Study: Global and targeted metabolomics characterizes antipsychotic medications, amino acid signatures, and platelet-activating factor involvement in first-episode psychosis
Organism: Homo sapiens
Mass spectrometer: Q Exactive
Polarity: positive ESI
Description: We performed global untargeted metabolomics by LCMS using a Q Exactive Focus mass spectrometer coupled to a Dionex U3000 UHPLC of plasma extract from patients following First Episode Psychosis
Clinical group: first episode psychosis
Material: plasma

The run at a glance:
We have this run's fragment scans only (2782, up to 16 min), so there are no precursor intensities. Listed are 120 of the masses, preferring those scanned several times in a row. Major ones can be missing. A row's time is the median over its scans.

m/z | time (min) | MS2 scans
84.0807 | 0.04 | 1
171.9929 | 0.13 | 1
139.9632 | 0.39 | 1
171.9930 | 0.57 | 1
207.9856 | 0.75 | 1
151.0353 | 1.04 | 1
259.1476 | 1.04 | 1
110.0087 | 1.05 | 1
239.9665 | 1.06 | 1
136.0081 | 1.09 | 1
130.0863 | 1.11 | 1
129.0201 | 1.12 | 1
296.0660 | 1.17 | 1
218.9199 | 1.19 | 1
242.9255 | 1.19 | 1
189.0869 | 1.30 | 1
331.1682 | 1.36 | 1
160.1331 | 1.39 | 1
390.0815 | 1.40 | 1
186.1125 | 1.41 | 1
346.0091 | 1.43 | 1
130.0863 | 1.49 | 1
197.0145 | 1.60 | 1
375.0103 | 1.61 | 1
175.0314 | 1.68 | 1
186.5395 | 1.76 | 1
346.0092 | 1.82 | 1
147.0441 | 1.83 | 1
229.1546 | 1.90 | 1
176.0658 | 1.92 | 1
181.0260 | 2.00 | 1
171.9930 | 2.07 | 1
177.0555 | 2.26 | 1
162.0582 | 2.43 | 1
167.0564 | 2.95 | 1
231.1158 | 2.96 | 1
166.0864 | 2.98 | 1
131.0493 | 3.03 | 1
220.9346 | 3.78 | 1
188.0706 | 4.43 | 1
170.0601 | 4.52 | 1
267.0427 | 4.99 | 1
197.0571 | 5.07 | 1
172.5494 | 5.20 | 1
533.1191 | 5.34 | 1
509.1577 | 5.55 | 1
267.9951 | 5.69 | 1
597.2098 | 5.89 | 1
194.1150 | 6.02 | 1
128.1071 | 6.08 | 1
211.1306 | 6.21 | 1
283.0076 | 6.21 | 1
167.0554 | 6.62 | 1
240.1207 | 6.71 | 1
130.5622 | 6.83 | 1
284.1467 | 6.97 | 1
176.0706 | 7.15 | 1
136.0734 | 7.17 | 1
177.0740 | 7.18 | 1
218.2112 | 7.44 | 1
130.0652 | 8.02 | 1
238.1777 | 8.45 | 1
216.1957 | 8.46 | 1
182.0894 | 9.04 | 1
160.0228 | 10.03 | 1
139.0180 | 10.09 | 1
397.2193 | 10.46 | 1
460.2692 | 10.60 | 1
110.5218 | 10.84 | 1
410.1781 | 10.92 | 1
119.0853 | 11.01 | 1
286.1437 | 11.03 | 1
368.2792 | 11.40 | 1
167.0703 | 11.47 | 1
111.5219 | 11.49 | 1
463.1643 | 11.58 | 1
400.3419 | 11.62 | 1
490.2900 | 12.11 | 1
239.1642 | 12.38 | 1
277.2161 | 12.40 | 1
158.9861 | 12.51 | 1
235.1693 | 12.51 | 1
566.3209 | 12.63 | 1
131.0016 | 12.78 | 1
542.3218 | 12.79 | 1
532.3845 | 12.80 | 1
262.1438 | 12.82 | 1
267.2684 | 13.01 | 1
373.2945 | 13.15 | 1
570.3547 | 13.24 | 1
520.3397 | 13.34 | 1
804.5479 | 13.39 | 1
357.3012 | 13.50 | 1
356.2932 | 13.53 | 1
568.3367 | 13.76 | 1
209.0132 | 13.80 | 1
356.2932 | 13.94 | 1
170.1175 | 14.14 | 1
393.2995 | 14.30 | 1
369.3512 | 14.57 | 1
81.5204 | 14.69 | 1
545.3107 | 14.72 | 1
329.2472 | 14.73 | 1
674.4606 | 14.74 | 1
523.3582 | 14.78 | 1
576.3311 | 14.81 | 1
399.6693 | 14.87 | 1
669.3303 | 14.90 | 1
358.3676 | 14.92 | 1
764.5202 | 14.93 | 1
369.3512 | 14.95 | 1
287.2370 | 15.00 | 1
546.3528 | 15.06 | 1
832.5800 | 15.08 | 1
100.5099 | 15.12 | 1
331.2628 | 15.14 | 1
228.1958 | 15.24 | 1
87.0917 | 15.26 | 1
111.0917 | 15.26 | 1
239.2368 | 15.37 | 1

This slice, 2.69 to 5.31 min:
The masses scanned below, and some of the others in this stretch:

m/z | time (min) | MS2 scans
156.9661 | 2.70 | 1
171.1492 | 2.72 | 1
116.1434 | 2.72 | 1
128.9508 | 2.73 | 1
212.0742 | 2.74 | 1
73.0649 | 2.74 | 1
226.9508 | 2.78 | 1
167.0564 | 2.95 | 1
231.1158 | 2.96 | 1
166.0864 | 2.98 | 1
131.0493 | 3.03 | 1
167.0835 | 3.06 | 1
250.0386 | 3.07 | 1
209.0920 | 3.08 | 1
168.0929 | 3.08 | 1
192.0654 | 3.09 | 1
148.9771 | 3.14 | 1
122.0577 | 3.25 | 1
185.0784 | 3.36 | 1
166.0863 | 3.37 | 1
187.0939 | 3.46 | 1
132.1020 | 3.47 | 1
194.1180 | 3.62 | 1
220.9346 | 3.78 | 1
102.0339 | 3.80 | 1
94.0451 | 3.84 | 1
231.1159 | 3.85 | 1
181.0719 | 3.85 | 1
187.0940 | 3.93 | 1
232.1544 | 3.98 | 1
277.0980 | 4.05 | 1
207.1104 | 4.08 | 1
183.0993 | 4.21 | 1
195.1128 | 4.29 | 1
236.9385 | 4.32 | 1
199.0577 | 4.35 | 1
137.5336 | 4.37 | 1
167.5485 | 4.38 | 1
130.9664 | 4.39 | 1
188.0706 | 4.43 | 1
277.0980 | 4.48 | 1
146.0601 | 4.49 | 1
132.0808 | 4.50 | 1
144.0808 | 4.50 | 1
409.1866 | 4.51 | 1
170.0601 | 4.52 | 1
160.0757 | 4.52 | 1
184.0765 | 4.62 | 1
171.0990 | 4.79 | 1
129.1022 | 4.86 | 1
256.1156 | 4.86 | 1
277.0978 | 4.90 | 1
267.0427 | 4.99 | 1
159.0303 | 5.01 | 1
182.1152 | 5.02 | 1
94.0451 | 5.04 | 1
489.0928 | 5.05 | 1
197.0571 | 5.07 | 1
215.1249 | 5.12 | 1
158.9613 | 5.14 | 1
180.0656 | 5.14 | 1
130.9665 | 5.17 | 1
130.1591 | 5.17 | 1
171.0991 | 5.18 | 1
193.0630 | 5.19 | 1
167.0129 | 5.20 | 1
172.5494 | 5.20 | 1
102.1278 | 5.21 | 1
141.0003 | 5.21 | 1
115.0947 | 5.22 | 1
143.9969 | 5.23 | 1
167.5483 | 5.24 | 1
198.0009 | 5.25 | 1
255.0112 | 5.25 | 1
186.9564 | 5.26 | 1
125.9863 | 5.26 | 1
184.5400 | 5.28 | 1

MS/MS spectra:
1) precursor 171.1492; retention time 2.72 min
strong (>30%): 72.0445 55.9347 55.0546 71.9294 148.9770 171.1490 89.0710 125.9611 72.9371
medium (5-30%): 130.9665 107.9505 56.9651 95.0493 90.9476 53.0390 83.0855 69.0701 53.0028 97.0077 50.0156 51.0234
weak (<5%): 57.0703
Likely formula C9H18N2O ([M+H]+, ion C9H19N2O+). Some main peaks are unassigned, so the spectrum may be mixed.

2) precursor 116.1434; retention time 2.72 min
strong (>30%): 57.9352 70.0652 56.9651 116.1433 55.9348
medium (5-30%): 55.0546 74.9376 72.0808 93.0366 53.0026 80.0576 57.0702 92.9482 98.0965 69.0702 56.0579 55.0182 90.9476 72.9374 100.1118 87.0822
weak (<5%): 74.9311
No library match. Formula: undetermined. Precursor loses C3H9N to 57.0702. Small ions: 100.1118 C6H14N+, 72.0808 C4H10N+, 57.0702 C4H9+.

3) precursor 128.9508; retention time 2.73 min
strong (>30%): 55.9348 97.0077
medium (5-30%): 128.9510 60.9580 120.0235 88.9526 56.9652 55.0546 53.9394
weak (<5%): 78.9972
Reads as iron adduct ion (FeC2H3NO2+). (p = 0.97)

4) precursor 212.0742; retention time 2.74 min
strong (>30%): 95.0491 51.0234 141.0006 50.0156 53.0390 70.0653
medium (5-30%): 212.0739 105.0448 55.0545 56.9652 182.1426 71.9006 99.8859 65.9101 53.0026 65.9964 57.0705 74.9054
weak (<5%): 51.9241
Ion formula probably C10H14NO2S+. (p = 0.54).
Chance of each structure for C10H13NO2S [M+H]+:
  1-(benzenesulfonyl)pyrrolidine, O=S(=O)(c1ccccc1)N1CCCC1, p=44%
  other, p=56%
Annotated peaks:
  50.0156: C4H2+•
  51.0234: C4H3+
  53.0026: C3HO+
  53.0390: C4H5+
  55.0545: C4H7+
  57.0705: C4H9+
  70.0653: C4H8N+
  95.0491: C6H7O+
  141.0006: C6H5O2S+ loss of C4H9N
  212.0739: C10H14NO2S+ (precursor)

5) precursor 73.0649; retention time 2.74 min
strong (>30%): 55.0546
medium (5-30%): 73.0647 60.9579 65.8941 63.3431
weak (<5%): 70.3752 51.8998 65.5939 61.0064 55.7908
Likely formula C4H8O ([M+H]+, ion C4H9O+). (p = 0.95).
Chance of each structure for C4H8O [M+H]+:
  2-methylpropanal, CC(C)C=O, p=13%
  3-Buten-1-ol, C=CCCO, p=13%
  Cyclobutanol, OC1CCC1, p=11%
  Butanone, CCC(C)=O, p=11%
  other, p=52%
Annotated peaks:
  55.0546: C4H7+ loss of H2O
  73.0647: C4H9O+ (precursor)

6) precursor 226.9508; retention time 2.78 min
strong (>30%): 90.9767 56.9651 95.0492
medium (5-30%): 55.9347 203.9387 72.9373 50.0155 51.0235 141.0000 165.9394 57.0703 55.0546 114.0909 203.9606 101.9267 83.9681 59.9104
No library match. Formula: undetermined.

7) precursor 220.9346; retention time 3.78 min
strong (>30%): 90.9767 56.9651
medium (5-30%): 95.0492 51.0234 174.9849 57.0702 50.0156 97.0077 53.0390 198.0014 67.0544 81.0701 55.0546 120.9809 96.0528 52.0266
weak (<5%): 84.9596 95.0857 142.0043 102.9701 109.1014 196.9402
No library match. Formula: undetermined.

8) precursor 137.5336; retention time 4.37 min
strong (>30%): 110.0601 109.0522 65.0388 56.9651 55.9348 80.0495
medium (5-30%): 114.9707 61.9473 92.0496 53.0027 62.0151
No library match. Formula: undetermined.

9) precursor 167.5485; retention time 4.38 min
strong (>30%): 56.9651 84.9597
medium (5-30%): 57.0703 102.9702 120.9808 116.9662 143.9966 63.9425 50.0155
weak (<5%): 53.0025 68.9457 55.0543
Likely inorganic or metal-containing ion. (p = 0.80)

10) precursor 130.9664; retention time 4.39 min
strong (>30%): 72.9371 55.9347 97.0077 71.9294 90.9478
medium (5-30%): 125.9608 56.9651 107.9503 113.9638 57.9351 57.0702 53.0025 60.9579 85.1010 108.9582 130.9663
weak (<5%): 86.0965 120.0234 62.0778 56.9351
Likely inorganic or metal-containing ion. (p = 0.80)

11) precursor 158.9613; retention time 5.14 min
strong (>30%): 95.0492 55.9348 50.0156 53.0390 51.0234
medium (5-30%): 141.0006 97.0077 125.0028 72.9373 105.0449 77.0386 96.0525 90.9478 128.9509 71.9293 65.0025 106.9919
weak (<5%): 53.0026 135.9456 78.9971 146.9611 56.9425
Likely salt cluster ion. A better scan would help confirm this. (p = 0.95)

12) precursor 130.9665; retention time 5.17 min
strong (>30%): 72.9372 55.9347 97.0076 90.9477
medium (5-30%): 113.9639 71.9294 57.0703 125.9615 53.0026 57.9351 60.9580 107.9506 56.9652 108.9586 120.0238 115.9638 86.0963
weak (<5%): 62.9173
Likely inorganic or metal-containing ion. (p = 0.80)

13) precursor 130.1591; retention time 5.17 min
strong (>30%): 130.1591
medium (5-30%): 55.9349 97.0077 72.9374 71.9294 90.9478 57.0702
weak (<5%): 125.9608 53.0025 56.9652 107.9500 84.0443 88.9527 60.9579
Ion formula probably C8H20N+. A better scan would help confirm this.

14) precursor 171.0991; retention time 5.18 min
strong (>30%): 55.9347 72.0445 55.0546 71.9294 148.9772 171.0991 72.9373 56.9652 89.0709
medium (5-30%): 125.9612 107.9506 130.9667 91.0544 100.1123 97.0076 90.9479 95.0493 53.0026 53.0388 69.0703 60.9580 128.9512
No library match. Formula: undetermined. Small ions: 95.0493 C6H7O+.

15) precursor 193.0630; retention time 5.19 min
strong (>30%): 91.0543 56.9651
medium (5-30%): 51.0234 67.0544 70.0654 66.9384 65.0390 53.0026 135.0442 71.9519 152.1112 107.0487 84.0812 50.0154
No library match. Formula: undetermined. Small ions: 91.0543 C7H7+, 84.0812 C5H10N+, 70.0654 C4H8N+, 67.0544 C5H7+, 65.0390 C5H5+, 51.0234 C4H3+.

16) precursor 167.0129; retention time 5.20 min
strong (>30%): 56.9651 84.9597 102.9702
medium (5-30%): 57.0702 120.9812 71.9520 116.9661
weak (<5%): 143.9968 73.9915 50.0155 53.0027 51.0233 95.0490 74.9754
Likely inorganic or metal-containing ion. (p = 0.80)

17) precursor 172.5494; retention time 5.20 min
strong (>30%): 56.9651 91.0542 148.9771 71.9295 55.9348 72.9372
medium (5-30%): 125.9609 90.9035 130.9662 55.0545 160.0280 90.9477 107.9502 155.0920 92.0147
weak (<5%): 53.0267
Likely inorganic or metal-containing ion. (p = 0.80)

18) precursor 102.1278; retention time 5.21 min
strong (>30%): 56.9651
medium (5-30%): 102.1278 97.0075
Composition C6H16N+; not identified further. A better scan would help confirm this. Some main peaks are unassigned, so the spectrum may be mixed.

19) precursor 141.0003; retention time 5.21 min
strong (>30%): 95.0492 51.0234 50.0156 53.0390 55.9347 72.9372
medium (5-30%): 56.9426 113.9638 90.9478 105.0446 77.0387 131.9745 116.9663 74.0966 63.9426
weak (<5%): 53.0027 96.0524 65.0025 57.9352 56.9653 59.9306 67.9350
Composition C6H5O2S+; not identified further. Some main peaks are unassigned, so the spectrum may be mixed.

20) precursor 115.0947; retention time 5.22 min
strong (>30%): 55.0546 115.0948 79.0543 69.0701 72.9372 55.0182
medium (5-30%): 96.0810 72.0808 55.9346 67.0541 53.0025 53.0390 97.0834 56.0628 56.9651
[M+H]+ of C6H11NO; best candidate, uncertain: Caprolactam, OC1=NCCCCC1. What was isolated is the M+1 isotope of that ion. (p = 0.67)

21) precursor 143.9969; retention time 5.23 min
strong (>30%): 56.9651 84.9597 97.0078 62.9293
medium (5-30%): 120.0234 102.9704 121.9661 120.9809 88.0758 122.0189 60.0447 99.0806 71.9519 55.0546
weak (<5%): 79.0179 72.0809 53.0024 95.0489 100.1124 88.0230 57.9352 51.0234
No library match. Formula: undetermined.

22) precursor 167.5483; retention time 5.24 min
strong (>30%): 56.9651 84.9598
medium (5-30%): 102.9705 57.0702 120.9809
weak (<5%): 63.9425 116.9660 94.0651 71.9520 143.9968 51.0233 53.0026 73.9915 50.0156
Likely inorganic or metal-containing ion. (p = 0.80)

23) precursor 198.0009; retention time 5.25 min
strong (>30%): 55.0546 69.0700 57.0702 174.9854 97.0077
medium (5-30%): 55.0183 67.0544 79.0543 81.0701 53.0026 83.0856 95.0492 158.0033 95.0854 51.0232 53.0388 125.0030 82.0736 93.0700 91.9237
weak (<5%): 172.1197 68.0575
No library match. Formula: undetermined.

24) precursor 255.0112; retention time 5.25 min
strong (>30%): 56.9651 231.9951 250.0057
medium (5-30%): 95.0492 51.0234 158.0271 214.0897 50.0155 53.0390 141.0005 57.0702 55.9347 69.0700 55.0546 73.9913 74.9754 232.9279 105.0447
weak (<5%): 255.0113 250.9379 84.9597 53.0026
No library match. Formula: undetermined. Small ions: 53.0390 C4H5+, 51.0234 C4H3+.

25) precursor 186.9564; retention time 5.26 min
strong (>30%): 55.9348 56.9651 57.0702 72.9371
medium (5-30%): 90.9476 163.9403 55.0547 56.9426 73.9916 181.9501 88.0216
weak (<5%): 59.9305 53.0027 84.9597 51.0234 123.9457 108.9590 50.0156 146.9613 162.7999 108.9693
Likely inorganic or metal-containing ion. (p = 0.80)

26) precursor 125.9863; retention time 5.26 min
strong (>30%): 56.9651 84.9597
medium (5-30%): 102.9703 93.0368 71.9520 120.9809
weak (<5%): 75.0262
Likely inorganic or metal-containing ion. (p = 0.80)

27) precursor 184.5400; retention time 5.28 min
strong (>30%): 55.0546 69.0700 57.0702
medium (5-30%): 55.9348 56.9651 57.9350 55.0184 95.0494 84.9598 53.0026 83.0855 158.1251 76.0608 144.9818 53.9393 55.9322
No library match. Formula: undetermined.

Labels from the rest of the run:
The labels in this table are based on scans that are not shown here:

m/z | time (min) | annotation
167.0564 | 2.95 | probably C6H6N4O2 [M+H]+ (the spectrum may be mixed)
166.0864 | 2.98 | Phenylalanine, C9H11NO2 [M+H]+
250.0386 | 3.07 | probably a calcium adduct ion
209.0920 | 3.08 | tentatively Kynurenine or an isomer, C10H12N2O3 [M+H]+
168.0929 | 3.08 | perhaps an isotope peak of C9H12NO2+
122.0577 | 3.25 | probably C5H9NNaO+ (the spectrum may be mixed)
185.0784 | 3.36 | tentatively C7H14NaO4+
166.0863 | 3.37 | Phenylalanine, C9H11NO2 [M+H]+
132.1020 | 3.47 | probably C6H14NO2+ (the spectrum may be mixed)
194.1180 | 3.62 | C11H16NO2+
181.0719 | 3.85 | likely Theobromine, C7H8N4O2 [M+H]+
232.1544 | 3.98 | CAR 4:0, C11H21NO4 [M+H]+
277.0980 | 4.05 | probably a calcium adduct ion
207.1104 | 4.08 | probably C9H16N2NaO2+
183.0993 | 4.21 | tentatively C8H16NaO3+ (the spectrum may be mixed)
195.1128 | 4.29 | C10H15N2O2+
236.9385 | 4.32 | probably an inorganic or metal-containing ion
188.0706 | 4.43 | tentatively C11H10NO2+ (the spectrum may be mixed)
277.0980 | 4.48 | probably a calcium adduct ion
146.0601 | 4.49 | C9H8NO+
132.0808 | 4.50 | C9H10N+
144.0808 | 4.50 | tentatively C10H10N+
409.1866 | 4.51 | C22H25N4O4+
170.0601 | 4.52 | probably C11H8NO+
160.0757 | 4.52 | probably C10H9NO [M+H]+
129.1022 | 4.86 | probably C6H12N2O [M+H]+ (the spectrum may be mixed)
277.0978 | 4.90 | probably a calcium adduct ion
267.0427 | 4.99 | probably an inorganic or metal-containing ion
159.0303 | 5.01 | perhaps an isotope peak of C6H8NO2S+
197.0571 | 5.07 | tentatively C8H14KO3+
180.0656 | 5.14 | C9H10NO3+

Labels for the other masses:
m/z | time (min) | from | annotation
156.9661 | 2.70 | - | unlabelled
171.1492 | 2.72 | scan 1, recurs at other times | probably C9H18N2O [M+H]+ (the spectrum may be mixed) (perhaps background, or a peak's tail)
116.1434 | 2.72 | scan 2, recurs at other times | unlabelled (perhaps background, or a peak's tail)
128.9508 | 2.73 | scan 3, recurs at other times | probably an iron adduct ion (perhaps background, or a peak's tail)
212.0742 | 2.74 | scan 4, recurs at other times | tentatively C10H14NO2S+ (perhaps background, or a peak's tail)
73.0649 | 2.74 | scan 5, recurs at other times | probably C4H8O [M+H]+ (perhaps background, or a peak's tail)
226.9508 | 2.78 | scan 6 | unlabelled
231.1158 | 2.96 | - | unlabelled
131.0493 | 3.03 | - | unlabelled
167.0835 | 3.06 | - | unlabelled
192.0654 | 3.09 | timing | probably [M+H-NH3]+ of the molecule that gives 209.0920 (tentatively Kynurenine or an isomer)
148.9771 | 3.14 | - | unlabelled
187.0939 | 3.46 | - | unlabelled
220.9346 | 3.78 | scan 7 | unlabelled
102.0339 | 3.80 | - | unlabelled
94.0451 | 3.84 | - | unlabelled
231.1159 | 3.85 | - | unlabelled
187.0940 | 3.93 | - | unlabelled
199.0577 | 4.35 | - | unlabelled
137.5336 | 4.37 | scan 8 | unlabelled
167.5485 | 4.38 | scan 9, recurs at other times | probably an inorganic or metal-containing ion (perhaps background, or a peak's tail)
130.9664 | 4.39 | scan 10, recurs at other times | probably an inorganic or metal-containing ion (perhaps background, or a peak's tail)
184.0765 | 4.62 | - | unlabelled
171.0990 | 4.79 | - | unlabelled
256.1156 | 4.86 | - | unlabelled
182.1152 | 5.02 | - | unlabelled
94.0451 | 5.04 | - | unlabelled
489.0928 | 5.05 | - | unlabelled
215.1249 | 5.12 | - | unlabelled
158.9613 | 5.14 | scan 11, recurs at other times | probably a salt cluster ion (perhaps background, or a peak's tail)
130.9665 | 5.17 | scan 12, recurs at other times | probably an inorganic or metal-containing ion (perhaps background, or a peak's tail)
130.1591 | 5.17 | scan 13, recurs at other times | tentatively C8H20N+ (perhaps background, or a peak's tail)
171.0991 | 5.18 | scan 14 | unlabelled
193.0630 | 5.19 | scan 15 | unlabelled
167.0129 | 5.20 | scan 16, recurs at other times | probably an inorganic or metal-containing ion (perhaps background, or a peak's tail)
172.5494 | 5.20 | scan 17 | probably an inorganic or metal-containing ion
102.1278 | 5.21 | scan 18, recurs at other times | probably C6H16N+ (the spectrum may be mixed) (perhaps background, or a peak's tail)
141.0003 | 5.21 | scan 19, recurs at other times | probably C6H5O2S+ (the spectrum may be mixed) (perhaps background, or a peak's tail)
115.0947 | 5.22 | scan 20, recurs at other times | perhaps an isotope peak of C6H12NO+ (perhaps background, or a peak's tail)
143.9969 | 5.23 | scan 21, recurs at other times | unlabelled (perhaps background, or a peak's tail)
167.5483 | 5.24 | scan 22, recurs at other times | probably an inorganic or metal-containing ion (perhaps background, or a peak's tail)
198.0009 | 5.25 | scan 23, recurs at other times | unlabelled (perhaps background, or a peak's tail)
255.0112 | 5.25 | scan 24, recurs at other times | unlabelled (perhaps background, or a peak's tail)
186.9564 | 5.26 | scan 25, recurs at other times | probably an inorganic or metal-containing ion (perhaps background, or a peak's tail)
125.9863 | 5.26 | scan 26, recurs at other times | probably an inorganic or metal-containing ion (perhaps background, or a peak's tail)
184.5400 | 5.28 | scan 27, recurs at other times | unlabelled (perhaps background, or a peak's tail)

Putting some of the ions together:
- At 3.08 min, 2 masses probably come from one molecule, tentatively Kynurenine or an isomer (C10H12N2O3): 209.0920 [M+H]+ and 192.0654 [M+H-NH3]+.